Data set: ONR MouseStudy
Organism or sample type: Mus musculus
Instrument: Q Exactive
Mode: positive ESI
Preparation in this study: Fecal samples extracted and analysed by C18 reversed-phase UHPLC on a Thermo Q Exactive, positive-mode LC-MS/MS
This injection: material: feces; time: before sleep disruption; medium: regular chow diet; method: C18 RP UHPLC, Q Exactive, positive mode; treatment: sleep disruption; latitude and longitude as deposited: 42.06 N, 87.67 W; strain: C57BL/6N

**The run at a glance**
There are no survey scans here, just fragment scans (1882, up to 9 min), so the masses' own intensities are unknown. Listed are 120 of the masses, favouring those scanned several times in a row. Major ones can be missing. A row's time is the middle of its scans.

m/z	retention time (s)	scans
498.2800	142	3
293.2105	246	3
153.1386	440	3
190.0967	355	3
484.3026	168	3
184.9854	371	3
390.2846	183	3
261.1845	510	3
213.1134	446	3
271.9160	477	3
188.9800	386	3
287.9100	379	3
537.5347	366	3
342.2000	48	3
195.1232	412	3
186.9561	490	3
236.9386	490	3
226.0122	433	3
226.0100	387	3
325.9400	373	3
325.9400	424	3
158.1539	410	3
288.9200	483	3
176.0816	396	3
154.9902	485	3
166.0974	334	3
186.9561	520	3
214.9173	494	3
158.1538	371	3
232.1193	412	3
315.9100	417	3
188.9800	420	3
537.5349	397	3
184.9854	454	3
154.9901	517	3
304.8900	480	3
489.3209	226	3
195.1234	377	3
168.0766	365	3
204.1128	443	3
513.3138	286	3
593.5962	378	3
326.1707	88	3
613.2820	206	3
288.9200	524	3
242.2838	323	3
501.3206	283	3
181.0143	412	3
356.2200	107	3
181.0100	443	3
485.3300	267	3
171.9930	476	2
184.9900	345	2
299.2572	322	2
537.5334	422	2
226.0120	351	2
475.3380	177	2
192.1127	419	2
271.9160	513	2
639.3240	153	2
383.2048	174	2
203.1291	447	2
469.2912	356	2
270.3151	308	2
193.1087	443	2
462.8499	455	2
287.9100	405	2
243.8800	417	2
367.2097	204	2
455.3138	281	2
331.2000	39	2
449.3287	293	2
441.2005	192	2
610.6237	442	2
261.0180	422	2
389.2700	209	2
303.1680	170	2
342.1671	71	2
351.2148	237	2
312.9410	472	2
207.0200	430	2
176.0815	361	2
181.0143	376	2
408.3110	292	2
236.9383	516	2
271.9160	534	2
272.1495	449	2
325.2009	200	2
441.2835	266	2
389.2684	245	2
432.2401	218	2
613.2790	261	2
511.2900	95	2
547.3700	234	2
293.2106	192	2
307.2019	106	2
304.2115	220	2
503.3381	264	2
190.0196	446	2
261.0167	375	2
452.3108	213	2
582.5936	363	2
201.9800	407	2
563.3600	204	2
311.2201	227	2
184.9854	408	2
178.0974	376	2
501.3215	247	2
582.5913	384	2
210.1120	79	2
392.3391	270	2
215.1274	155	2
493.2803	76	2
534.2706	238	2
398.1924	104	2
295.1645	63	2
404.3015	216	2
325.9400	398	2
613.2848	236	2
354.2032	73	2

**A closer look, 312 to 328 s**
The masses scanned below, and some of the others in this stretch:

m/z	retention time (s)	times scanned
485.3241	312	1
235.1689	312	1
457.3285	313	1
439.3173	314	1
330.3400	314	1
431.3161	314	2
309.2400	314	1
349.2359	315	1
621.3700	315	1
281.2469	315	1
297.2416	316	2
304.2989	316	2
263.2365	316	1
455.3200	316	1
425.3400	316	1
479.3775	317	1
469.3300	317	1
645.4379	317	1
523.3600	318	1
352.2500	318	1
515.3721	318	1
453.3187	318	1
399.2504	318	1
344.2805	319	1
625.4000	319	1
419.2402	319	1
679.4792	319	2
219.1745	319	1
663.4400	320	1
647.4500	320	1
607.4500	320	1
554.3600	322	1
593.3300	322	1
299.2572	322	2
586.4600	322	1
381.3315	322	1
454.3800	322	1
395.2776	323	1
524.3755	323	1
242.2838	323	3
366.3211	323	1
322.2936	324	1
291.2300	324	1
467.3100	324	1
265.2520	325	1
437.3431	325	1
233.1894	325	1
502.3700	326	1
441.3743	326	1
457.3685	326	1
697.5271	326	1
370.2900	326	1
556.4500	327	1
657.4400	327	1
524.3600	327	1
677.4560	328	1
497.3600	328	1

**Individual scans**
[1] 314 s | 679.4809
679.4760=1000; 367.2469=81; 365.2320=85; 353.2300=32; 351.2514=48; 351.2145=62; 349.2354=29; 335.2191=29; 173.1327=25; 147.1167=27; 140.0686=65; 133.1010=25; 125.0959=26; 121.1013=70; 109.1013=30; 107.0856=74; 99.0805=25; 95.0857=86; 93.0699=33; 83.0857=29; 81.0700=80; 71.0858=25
By mass alone: 173.1327 C13H17+, 147.1167 C11H15+, 133.1010 C10H13+, 109.1013 C8H13+, 107.0856 C8H11+, 95.0857 C7H11+, 93.0699 C7H9+, 83.0857 C6H11+, 81.0700 C6H9+, 71.0858 C5H11+.

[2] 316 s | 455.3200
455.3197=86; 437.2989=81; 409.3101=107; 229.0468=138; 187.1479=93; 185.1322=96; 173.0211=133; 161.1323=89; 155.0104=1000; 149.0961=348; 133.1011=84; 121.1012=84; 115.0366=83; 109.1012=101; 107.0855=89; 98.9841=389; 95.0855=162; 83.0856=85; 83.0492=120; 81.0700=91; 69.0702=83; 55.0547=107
By mass alone: 161.1323 C12H17+, 133.1011 C10H13+, 109.1012 C8H13+, 107.0855 C8H11+, 95.0855 C7H11+, 83.0856 C6H11+, 81.0700 C6H9+, 69.0702 C5H9+, 55.0547 C4H7+.

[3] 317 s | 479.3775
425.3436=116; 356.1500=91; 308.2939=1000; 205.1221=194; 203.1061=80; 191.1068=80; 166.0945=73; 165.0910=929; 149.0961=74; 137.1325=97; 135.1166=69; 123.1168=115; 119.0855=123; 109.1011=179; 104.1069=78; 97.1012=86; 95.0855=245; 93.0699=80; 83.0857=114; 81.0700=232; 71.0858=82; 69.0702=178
Neutral losses: 3 H2O to 425.3436. By mass alone: 137.1325 C10H17+, 135.1166 C10H15+, 123.1168 C9H15+, 119.0855 C9H11+, 109.1011 C8H13+, 104.1069 C5H14NO+, 97.1012 C7H13+, 95.0855 C7H11+, 93.0699 C7H9+, 83.0857 C6H11+, 81.0700 C6H9+, 71.0858 C5H11+, 69.0702 C5H9+.

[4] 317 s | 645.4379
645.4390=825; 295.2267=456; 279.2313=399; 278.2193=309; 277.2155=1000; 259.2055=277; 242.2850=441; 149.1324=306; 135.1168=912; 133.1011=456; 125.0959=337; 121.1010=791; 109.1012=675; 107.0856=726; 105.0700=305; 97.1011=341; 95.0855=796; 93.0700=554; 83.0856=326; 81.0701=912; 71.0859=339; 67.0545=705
By mass alone: 149.1324 C11H17+, 135.1168 C10H15+, 133.1011 C10H13+, 109.1012 C8H13+, 107.0856 C8H11+, 105.0700 C8H9+, 97.1011 C7H13+, 95.0855 C7H11+, 93.0700 C7H9+, 83.0856 C6H11+, 81.0701 C6H9+, 71.0859 C5H11+, 67.0545 C5H7+.

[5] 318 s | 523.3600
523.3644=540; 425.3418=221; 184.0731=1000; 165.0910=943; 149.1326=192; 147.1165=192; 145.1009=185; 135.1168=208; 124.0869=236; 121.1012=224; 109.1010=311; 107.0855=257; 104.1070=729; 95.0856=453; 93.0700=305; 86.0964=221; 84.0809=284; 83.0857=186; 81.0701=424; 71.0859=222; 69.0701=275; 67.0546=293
By mass alone: 149.1326 C11H17+, 145.1009 C11H13+, 135.1168 C10H15+, 109.1010 C8H13+, 107.0855 C8H11+, 104.1070 C5H14NO+, 95.0856 C7H11+, 93.0700 C7H9+, 86.0964 C5H12N+, 84.0809 C5H10N+, 83.0857 C6H11+, 81.0701 C6H9+, 71.0859 C5H11+, 69.0701 C5H9+, 67.0546 C5H7+. Often a marker: 104.1070 (choline), 84.0809 (lysine or pipecolate immonium); isomers are possible.

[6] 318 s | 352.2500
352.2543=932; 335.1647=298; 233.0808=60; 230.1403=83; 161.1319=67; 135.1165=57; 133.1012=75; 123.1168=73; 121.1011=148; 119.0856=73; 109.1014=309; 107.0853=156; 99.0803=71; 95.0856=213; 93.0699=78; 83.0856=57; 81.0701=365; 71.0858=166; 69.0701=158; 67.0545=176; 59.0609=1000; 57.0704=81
By mass alone: 135.1165 C10H15+, 133.1012 C10H13+, 123.1168 C9H15+, 119.0856 C9H11+, 109.1014 C8H13+, 107.0853 C8H11+, 95.0856 C7H11+, 93.0699 C7H9+, 83.0856 C6H11+, 81.0701 C6H9+, 71.0858 C5H11+, 69.0701 C5H9+, 67.0545 C5H7+, 59.0609 C2H7N2+, 57.0704 C4H9+. Tentative formulas, best first: C21H30N5+ 0.12.

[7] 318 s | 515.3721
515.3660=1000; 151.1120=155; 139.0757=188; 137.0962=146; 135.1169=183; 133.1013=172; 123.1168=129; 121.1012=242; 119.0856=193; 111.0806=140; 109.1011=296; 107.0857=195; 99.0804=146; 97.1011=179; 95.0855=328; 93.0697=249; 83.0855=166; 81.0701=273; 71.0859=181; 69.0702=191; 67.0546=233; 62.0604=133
By mass alone: 135.1169 C10H15+, 133.1013 C10H13+, 123.1168 C9H15+, 119.0856 C9H11+, 109.1011 C8H13+, 107.0857 C8H11+, 97.1011 C7H13+, 95.0855 C7H11+, 93.0697 C7H9+, 83.0855 C6H11+, 81.0701 C6H9+, 71.0859 C5H11+, 69.0702 C5H9+, 67.0546 C5H7+, 62.0604 C2H8NO+.

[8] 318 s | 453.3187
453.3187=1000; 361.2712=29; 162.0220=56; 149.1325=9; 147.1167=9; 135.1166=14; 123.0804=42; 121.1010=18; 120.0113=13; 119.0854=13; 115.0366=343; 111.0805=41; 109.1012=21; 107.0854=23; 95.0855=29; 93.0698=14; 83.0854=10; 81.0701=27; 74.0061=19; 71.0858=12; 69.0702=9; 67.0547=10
Best ion formula, uncertain: C24H46NaO6+. Estimated probability 0.54.
Assigned peaks:
- 81.0701 = C6H9+
- 93.0698 = C7H9+
- 95.0855 = C7H11+
- 107.0854 = C8H11+
- 109.1012 = C8H13+
- 111.0805 = C7H11O+
- 115.0366 = C3H8NaO3+
- 123.0804 = C8H11O+
- 453.3187 = C24H46NaO6+ precursor

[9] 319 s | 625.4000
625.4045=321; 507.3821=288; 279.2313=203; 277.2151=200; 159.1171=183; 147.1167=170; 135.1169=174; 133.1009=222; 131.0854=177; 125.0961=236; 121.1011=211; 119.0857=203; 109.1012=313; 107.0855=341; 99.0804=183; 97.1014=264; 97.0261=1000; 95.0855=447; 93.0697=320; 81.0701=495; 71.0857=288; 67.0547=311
By mass alone: 159.1171 C12H15+, 147.1167 C11H15+, 135.1169 C10H15+, 131.0854 C10H11+, 119.0857 C9H11+, 109.1012 C8H13+, 107.0855 C8H11+, 97.1014 C7H13+, 95.0855 C7H11+, 93.0697 C7H9+, 81.0701 C6H9+, 71.0857 C5H11+, 67.0547 C5H7+.

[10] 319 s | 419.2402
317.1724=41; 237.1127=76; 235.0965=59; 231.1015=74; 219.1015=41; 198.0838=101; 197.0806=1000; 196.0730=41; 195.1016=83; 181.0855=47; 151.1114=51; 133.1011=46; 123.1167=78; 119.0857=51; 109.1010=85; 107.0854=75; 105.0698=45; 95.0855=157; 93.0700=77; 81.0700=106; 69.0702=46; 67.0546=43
C24H35O6+; most likely C24H34O6 as [M+H]+. No structure assigned. Estimated probability 0.84. Class: Prenol lipids.
Structure candidates for C24H34O6 [M+H]+, most likely first:
- COC1=C(OC)C(=O)C(CC=C(C)CCC=C(C)CCCC(C)C(=O)O)=C(C)C1=O (in silico): 11%
- not listed: 89%
Assigned peaks:
- 67.0546 = C5H7+
- 69.0702 = C5H9+
- 81.0700 = C6H9+
- 93.0700 = C7H9+
- 95.0855 = C7H11+
- 105.0698 = C8H9+
- 107.0854 = C8H11+
- 109.1010 = C8H13+
- 119.0857 = C9H11+
- 123.1167 = C9H15+
- 133.1011 = C10H13+
- 151.1114 = C10H15O+
- 181.0855 = C10H13O3+
- 195.1016 = C11H15O3+
- 197.0806 = C10H13O4+
- 219.1015 = C13H15O3+
- 231.1015 = C14H15O3+
- 235.0965 = C13H15O4+
- 237.1127 = C13H17O4+
- 317.1724 = C19H25O4+

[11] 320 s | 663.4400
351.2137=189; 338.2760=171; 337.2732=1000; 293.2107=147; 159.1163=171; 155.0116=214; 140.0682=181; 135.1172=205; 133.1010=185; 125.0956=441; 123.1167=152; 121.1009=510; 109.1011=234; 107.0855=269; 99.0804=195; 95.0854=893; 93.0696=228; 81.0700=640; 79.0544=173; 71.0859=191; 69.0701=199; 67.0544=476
By mass alone: 135.1172 C10H15+, 133.1010 C10H13+, 123.1167 C9H15+, 109.1011 C8H13+, 107.0855 C8H11+, 95.0854 C7H11+, 93.0696 C7H9+, 81.0700 C6H9+, 79.0544 C6H7+, 71.0859 C5H11+, 69.0701 C5H9+, 67.0544 C5H7+.

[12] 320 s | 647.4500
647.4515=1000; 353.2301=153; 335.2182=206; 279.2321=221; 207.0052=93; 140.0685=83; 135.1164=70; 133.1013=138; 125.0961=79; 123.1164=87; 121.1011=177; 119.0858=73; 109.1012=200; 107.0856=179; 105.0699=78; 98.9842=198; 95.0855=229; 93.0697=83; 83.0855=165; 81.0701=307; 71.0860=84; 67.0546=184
Best ion formula, uncertain: C36H64NaO8+. This scan alone may not settle the call. Estimated probability 0.72.
Assigned peaks:
- 67.0546 = C5H7+
- 71.0860 = C5H11+
- 81.0701 = C6H9+
- 83.0855 = C6H11+
- 93.0697 = C7H9+
- 95.0855 = C7H11+
- 105.0699 = C8H9+
- 107.0856 = C8H11+
- 109.1012 = C8H13+
- 119.0858 = C9H11+
- 123.1164 = C9H15+
- 125.0961 = C8H13O+
- 133.1013 = C10H13+
- 135.1164 = C10H15+
- 279.2321 = C18H31O2+
- 335.2182 = C18H32NaO4+
- 647.4515 = C36H64NaO8+ precursor

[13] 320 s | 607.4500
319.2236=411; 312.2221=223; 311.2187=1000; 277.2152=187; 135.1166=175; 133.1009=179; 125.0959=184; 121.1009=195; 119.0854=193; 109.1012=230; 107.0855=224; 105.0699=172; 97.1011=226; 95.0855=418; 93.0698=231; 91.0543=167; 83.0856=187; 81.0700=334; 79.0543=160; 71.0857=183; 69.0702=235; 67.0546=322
Best ion formula, uncertain: C34H64NaO7+. This scan alone may not settle the call. Estimated probability 0.57.
Assigned peaks:
- 67.0546 = C5H7+
- 69.0702 = C5H9+
- 71.0857 = C5H11+
- 79.0543 = C6H7+
- 81.0700 = C6H9+
- 83.0856 = C6H11+
- 91.0543 = C7H7+
- 93.0698 = C7H9+
- 95.0855 = C7H11+
- 97.1011 = C7H13+
- 105.0699 = C8H9+
- 107.0855 = C8H11+
- 109.1012 = C8H13+
- 119.0854 = C9H11+
- 125.0959 = C8H13O+
- 133.1009 = C10H13+
- 135.1166 = C10H15+
- 311.2187 = C16H32NaO4+
- 319.2236 = C18H32NaO3+

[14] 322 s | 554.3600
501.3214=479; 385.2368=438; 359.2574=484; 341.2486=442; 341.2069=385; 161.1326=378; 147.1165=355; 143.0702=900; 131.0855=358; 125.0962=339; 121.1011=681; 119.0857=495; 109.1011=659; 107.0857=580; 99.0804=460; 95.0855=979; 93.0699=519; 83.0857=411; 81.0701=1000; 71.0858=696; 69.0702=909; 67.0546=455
By mass alone: 161.1326 C12H17+, 131.0855 C10H11+, 119.0857 C9H11+, 109.1011 C8H13+, 107.0857 C8H11+, 95.0855 C7H11+, 93.0699 C7H9+, 83.0857 C6H11+, 81.0701 C6H9+, 71.0858 C5H11+, 69.0702 C5H9+, 67.0546 C5H7+. Tentative formulas, best first: C30H53NO6P+ 0.37.

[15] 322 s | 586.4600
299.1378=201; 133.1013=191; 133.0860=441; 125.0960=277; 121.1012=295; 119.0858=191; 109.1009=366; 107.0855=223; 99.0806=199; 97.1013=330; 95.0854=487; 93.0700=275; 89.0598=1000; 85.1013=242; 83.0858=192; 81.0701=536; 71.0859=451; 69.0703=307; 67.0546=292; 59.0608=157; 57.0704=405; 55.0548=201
By mass alone: 133.1013 C10H13+, 119.0858 C9H11+, 109.1009 C8H13+, 107.0855 C8H11+, 97.1013 C7H13+, 95.0854 C7H11+, 93.0700 C7H9+, 89.0598 C4H9O2+, 85.1013 C6H13+, 83.0858 C6H11+, 81.0701 C6H9+, 71.0859 C5H11+, 69.0703 C5H9+, 67.0546 C5H7+, 59.0608 C2H7N2+, 57.0704 C4H9+, 55.0548 C4H7+. Often a marker: 89.0598 (polyethylene glycol unit); isomers are possible.

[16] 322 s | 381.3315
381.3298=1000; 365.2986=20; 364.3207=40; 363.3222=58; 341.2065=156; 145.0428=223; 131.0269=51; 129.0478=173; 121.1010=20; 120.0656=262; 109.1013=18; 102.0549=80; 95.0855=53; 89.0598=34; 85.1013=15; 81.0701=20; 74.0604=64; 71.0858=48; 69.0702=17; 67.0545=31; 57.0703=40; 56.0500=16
Neutral losses: H2O to 363.3222. By mass alone: 120.0656 C4H10NO3+, 109.1013 C8H13+, 102.0549 C4H8NO2+, 95.0855 C7H11+, 89.0598 C4H9O2+, 85.1013 C6H13+, 81.0701 C6H9+, 74.0604 C3H8NO+, 71.0858 C5H11+, 69.0702 C5H9+, 67.0545 C5H7+, 57.0703 C4H9+, 56.0500 C3H6N+.

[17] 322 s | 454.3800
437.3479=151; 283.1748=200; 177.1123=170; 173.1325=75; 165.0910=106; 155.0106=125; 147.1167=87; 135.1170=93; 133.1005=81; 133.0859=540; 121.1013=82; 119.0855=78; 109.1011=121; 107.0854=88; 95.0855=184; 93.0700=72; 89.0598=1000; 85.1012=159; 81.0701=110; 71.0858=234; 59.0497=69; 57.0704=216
By mass alone: 173.1325 C13H17+, 147.1167 C11H15+, 135.1170 C10H15+, 119.0855 C9H11+, 109.1011 C8H13+, 107.0854 C8H11+, 95.0855 C7H11+, 93.0700 C7H9+, 89.0598 C4H9O2+, 85.1012 C6H13+, 81.0701 C6H9+, 71.0858 C5H11+, 59.0497 C3H7O+, 57.0704 C4H9+. Often a marker: 89.0598 (polyethylene glycol unit); isomers are possible.

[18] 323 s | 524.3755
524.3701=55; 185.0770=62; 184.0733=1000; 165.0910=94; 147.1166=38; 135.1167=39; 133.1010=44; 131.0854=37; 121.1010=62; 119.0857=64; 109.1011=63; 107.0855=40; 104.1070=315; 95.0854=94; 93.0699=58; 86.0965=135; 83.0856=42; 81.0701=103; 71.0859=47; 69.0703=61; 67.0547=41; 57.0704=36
Best ion formula, uncertain: C26H55NO7P+. This scan alone may not settle the call. Estimated probability 0.85.
Assigned peaks:
- 67.0547 = C5H7+
- 69.0703 = C5H9+
- 71.0859 = C5H11+
- 81.0701 = C6H9+
- 83.0856 = C6H11+
- 86.0965 = C5H12N+
- 93.0699 = C7H9+
- 95.0854 = C7H11+
- 104.1070 = C5H14NO+
- 109.1011 = C8H13+
- 119.0857 = C9H11+
- 133.1010 = C10H13+
- 165.0910 = C10H13O2+
- 184.0733 = C5H15NO4P+
- 524.3701 = C26H55NO7P+ precursor

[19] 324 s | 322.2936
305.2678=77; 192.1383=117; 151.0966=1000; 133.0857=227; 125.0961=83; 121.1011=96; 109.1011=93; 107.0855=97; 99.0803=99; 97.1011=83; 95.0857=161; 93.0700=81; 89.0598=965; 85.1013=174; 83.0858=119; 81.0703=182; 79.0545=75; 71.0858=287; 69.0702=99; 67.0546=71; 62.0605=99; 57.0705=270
[M+NH4]+ of C17H36O4; a weak lead is 2-[2-(2-undecoxyethoxy)ethoxy]ethanol, CCCCCCCCCCCOCCOCCOCCO or something close to it. Estimated probability 0.68. Class: Organooxygen compounds.
Assigned peaks:
- 57.0705 = C4H9+
- 67.0546 = C5H7+
- 69.0702 = C5H9+
- 71.0858 = C5H11+
- 79.0545 = C6H7+
- 81.0703 = C6H9+
- 83.0858 = C6H11+
- 85.1013 = C6H13+
- 93.0700 = C7H9+
- 95.0857 = C7H11+
- 97.1011 = C7H13+
- 99.0803 = C6H11O+
- 107.0855 = C8H11+
- 109.1011 = C8H13+
- 125.0961 = C8H13O+
- 151.0966 = C6H15O4+
- 305.2678 = C17H37O4+

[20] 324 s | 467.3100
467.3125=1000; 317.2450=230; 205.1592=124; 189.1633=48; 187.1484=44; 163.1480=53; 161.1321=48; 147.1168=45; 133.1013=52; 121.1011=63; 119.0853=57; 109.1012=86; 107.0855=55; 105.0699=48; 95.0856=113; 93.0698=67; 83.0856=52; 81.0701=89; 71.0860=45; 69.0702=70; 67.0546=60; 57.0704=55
By mass alone: 163.1480 C12H19+, 147.1168 C11H15+, 133.1013 C10H13+, 119.0853 C9H11+, 109.1012 C8H13+, 107.0855 C8H11+, 105.0699 C8H9+, 95.0856 C7H11+, 93.0698 C7H9+, 83.0856 C6H11+, 81.0701 C6H9+, 71.0860 C5H11+, 69.0702 C5H9+, 67.0546 C5H7+, 57.0704 C4H9+. Tentative formulas, best first: C25H43N2O6+ 0.16.

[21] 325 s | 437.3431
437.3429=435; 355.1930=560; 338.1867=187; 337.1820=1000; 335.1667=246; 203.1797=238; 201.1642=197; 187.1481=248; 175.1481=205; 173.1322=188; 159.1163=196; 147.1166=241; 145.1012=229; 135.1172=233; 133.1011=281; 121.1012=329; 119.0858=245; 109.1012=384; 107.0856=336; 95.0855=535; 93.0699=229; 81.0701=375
The ion is C30H45O2+. Estimated probability 1.00.
Structure candidates for C30H48O4 [M+H-2H2O]+, most likely first:
- Hederagenin, CC1(C)CCC2(C(=O)O)CCC3(C)C(=CCC4C5(C)CCC(O)C(C)(CO)C5CCC43C)C2C1: 12%
- not listed: 88%
Assigned peaks:
- 81.0701 = C6H9+
- 93.0699 = C7H9+
- 95.0855 = C7H11+
- 107.0856 = C8H11+
- 109.1012 = C8H13+
- 119.0858 = C9H11+
- 133.1011 = C10H13+
- 135.1172 = C10H15+
- 145.1012 = C11H13+
- 147.1166 = C11H15+
- 159.1163 = C12H15+
- 173.1322 = C13H17+
- 175.1481 = C13H19+
- 187.1481 = C14H19+
- 201.1642 = C15H21+
- 203.1797 = C15H23+
- 437.3429 = C30H45O2+ precursor

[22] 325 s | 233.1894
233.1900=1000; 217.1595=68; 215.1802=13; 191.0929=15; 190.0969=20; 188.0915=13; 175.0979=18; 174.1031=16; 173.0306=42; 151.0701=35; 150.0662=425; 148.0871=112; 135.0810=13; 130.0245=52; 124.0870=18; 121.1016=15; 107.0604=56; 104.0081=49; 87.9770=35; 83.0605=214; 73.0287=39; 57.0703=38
The ion is C16H25O+. This scan alone may not settle the call.

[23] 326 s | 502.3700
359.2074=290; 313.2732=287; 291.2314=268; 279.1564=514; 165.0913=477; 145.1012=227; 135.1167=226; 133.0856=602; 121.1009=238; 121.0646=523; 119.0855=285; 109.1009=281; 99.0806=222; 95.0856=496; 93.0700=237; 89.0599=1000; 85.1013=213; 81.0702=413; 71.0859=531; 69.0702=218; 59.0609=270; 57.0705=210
By mass alone: 145.1012 C11H13+, 135.1167 C10H15+, 119.0855 C9H11+, 109.1009 C8H13+, 95.0856 C7H11+, 93.0700 C7H9+, 89.0599 C4H9O2+, 85.1013 C6H13+, 81.0702 C6H9+, 71.0859 C5H11+, 69.0702 C5H9+, 59.0609 C2H7N2+, 57.0705 C4H9+. Often a marker: 89.0599 (polyethylene glycol unit); isomers are possible. Tentative formulas, best first: C27H52NO7+ 0.15.

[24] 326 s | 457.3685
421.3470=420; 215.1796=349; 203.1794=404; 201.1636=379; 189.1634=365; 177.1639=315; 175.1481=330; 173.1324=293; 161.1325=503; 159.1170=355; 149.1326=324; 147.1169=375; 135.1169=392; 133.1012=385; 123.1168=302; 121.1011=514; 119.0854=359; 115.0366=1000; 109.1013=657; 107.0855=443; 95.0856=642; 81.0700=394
C30H49O3+; most likely C30H48O3 as [M+H]+. No structure assigned. Estimated probability 0.85. Class: Prenol lipids.
Structure candidates for C30H48O3 [M+H]+, most likely first:
- Ursolic acid, CC1CCC2(C(=O)O)CCC3(C)C(=CCC4C5(C)CCC(O)C(C)(C)C5CCC43C)C2C1C: 20%
- Katonic acid, CC1(C(=O)O)CCC2(C)CCC3(C)C(=CCC4C5(C)CCC(O)C(C)(C)C5CCC43C)C2C1: 8%
- Oleanolic acid, CC1(C)CCC2(C(=O)O)CCC3(C)C(=CCC4C5(C)CCC(O)C(C)(C)C5CCC43C)C2C1: 5%
- Betulinic Acid, C=C(C)C1CCC2(C(=O)O)CCC3(C)C(CCC4C5(C)CCC(O)C(C)(C)C5CCC43C)C12: 4%
- not listed: 63%
Assigned peaks:
- 81.0700 = C6H9+
- 95.0856 = C7H11+
- 107.0855 = C8H11+
- 109.1013 = C8H13+
- 119.0854 = C9H11+
- 123.1168 = C9H15+
- 133.1012 = C10H13+
- 135.1169 = C10H15+
- 147.1169 = C11H15+
- 149.1326 = C11H17+
- 159.1170 = C12H15+
- 161.1325 = C12H17+
- 173.1324 = C13H17+
- 175.1481 = C13H19+
- 177.1639 = C13H21+
- 189.1634 = C14H21+
- 201.1636 = C15H21+
- 203.1794 = C15H23+
- 215.1796 = C16H23+
- 421.3470 = C30H45O+

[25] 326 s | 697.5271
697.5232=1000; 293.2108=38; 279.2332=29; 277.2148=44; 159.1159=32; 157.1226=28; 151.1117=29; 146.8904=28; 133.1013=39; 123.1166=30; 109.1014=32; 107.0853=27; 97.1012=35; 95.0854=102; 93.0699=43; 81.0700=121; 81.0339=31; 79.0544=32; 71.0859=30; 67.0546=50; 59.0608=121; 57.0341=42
By mass alone: 133.1013 C10H13+, 123.1166 C9H15+, 109.1014 C8H13+, 107.0853 C8H11+, 97.1012 C7H13+, 95.0854 C7H11+, 93.0699 C7H9+, 81.0700 C6H9+, 79.0544 C6H7+, 71.0859 C5H11+, 67.0546 C5H7+, 59.0608 C2H7N2+, 57.0341 C3H5O+.

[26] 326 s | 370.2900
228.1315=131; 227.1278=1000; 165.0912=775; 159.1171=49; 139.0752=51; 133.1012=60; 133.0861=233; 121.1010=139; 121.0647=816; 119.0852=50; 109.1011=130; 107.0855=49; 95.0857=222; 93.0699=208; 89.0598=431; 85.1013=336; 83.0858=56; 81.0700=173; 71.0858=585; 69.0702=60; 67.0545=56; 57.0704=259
By mass alone: 133.1012 C10H13+, 109.1011 C8H13+, 95.0857 C7H11+, 93.0699 C7H9+, 89.0598 C4H9O2+, 85.1013 C6H13+, 83.0858 C6H11+, 81.0700 C6H9+, 71.0858 C5H11+, 69.0702 C5H9+, 67.0545 C5H7+, 57.0704 C4H9+. Often a marker: 89.0598 (polyethylene glycol unit); isomers are possible.

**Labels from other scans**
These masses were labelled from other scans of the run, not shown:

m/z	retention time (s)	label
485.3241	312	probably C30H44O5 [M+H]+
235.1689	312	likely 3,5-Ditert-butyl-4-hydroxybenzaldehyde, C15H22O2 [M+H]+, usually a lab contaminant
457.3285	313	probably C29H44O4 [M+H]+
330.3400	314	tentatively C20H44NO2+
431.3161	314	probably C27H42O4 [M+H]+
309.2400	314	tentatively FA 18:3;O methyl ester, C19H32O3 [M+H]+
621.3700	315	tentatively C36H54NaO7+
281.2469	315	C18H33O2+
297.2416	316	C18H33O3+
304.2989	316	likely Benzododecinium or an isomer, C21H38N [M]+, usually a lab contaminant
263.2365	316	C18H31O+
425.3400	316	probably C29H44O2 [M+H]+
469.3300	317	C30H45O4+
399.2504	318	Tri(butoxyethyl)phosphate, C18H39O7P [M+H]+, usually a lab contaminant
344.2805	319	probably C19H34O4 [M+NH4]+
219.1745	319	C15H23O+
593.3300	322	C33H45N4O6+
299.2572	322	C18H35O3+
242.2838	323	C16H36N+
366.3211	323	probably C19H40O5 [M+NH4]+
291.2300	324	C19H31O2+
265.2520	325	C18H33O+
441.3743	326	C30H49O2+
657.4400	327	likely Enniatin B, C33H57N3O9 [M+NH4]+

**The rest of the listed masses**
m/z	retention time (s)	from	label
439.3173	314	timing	probably [M+H-H2O]+ of the molecule that gives 457.3285 (C29H44O4)
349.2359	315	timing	probably [M+Na]+ of the molecule that gives 344.2805 (C19H34O4)
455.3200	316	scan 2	unlabelled
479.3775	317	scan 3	unlabelled
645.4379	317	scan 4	unlabelled
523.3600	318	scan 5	unlabelled
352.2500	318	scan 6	unlabelled
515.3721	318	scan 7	unlabelled
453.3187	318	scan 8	tentatively C24H46NaO6+
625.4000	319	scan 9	unlabelled
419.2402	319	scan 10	probably C24H34O6 [M+H]+
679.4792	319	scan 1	unlabelled
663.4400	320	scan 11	unlabelled
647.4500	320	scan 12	tentatively C36H64NaO8+
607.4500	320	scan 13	tentatively C34H64NaO7+
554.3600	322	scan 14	unlabelled
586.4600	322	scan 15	unlabelled
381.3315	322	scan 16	unlabelled
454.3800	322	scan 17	unlabelled
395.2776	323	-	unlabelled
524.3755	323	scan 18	tentatively C26H55NO7P+
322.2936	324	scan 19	tentatively 2-[2-(2-undecoxyethoxy)ethoxy]ethanol or an isomer, C17H36O4 [M+NH4]+, usually a lab contaminant
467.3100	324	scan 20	unlabelled
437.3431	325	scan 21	C30H45O2+
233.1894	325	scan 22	probably C16H25O+
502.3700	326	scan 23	unlabelled
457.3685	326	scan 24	probably C30H48O3 [M+H]+
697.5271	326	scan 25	unlabelled
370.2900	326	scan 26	unlabelled
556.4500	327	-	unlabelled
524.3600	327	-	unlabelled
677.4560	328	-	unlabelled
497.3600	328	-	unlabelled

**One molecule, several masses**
- At 313 s, 2 masses probably come from one molecule, C29H44O4: 457.3285 [M+H]+ and 439.3173 [M+H-H2O]+.
- At 319 s, 2 masses probably come from one molecule, C19H34O4: 344.2805 [M+NH4]+ and 349.2359 [M+Na]+.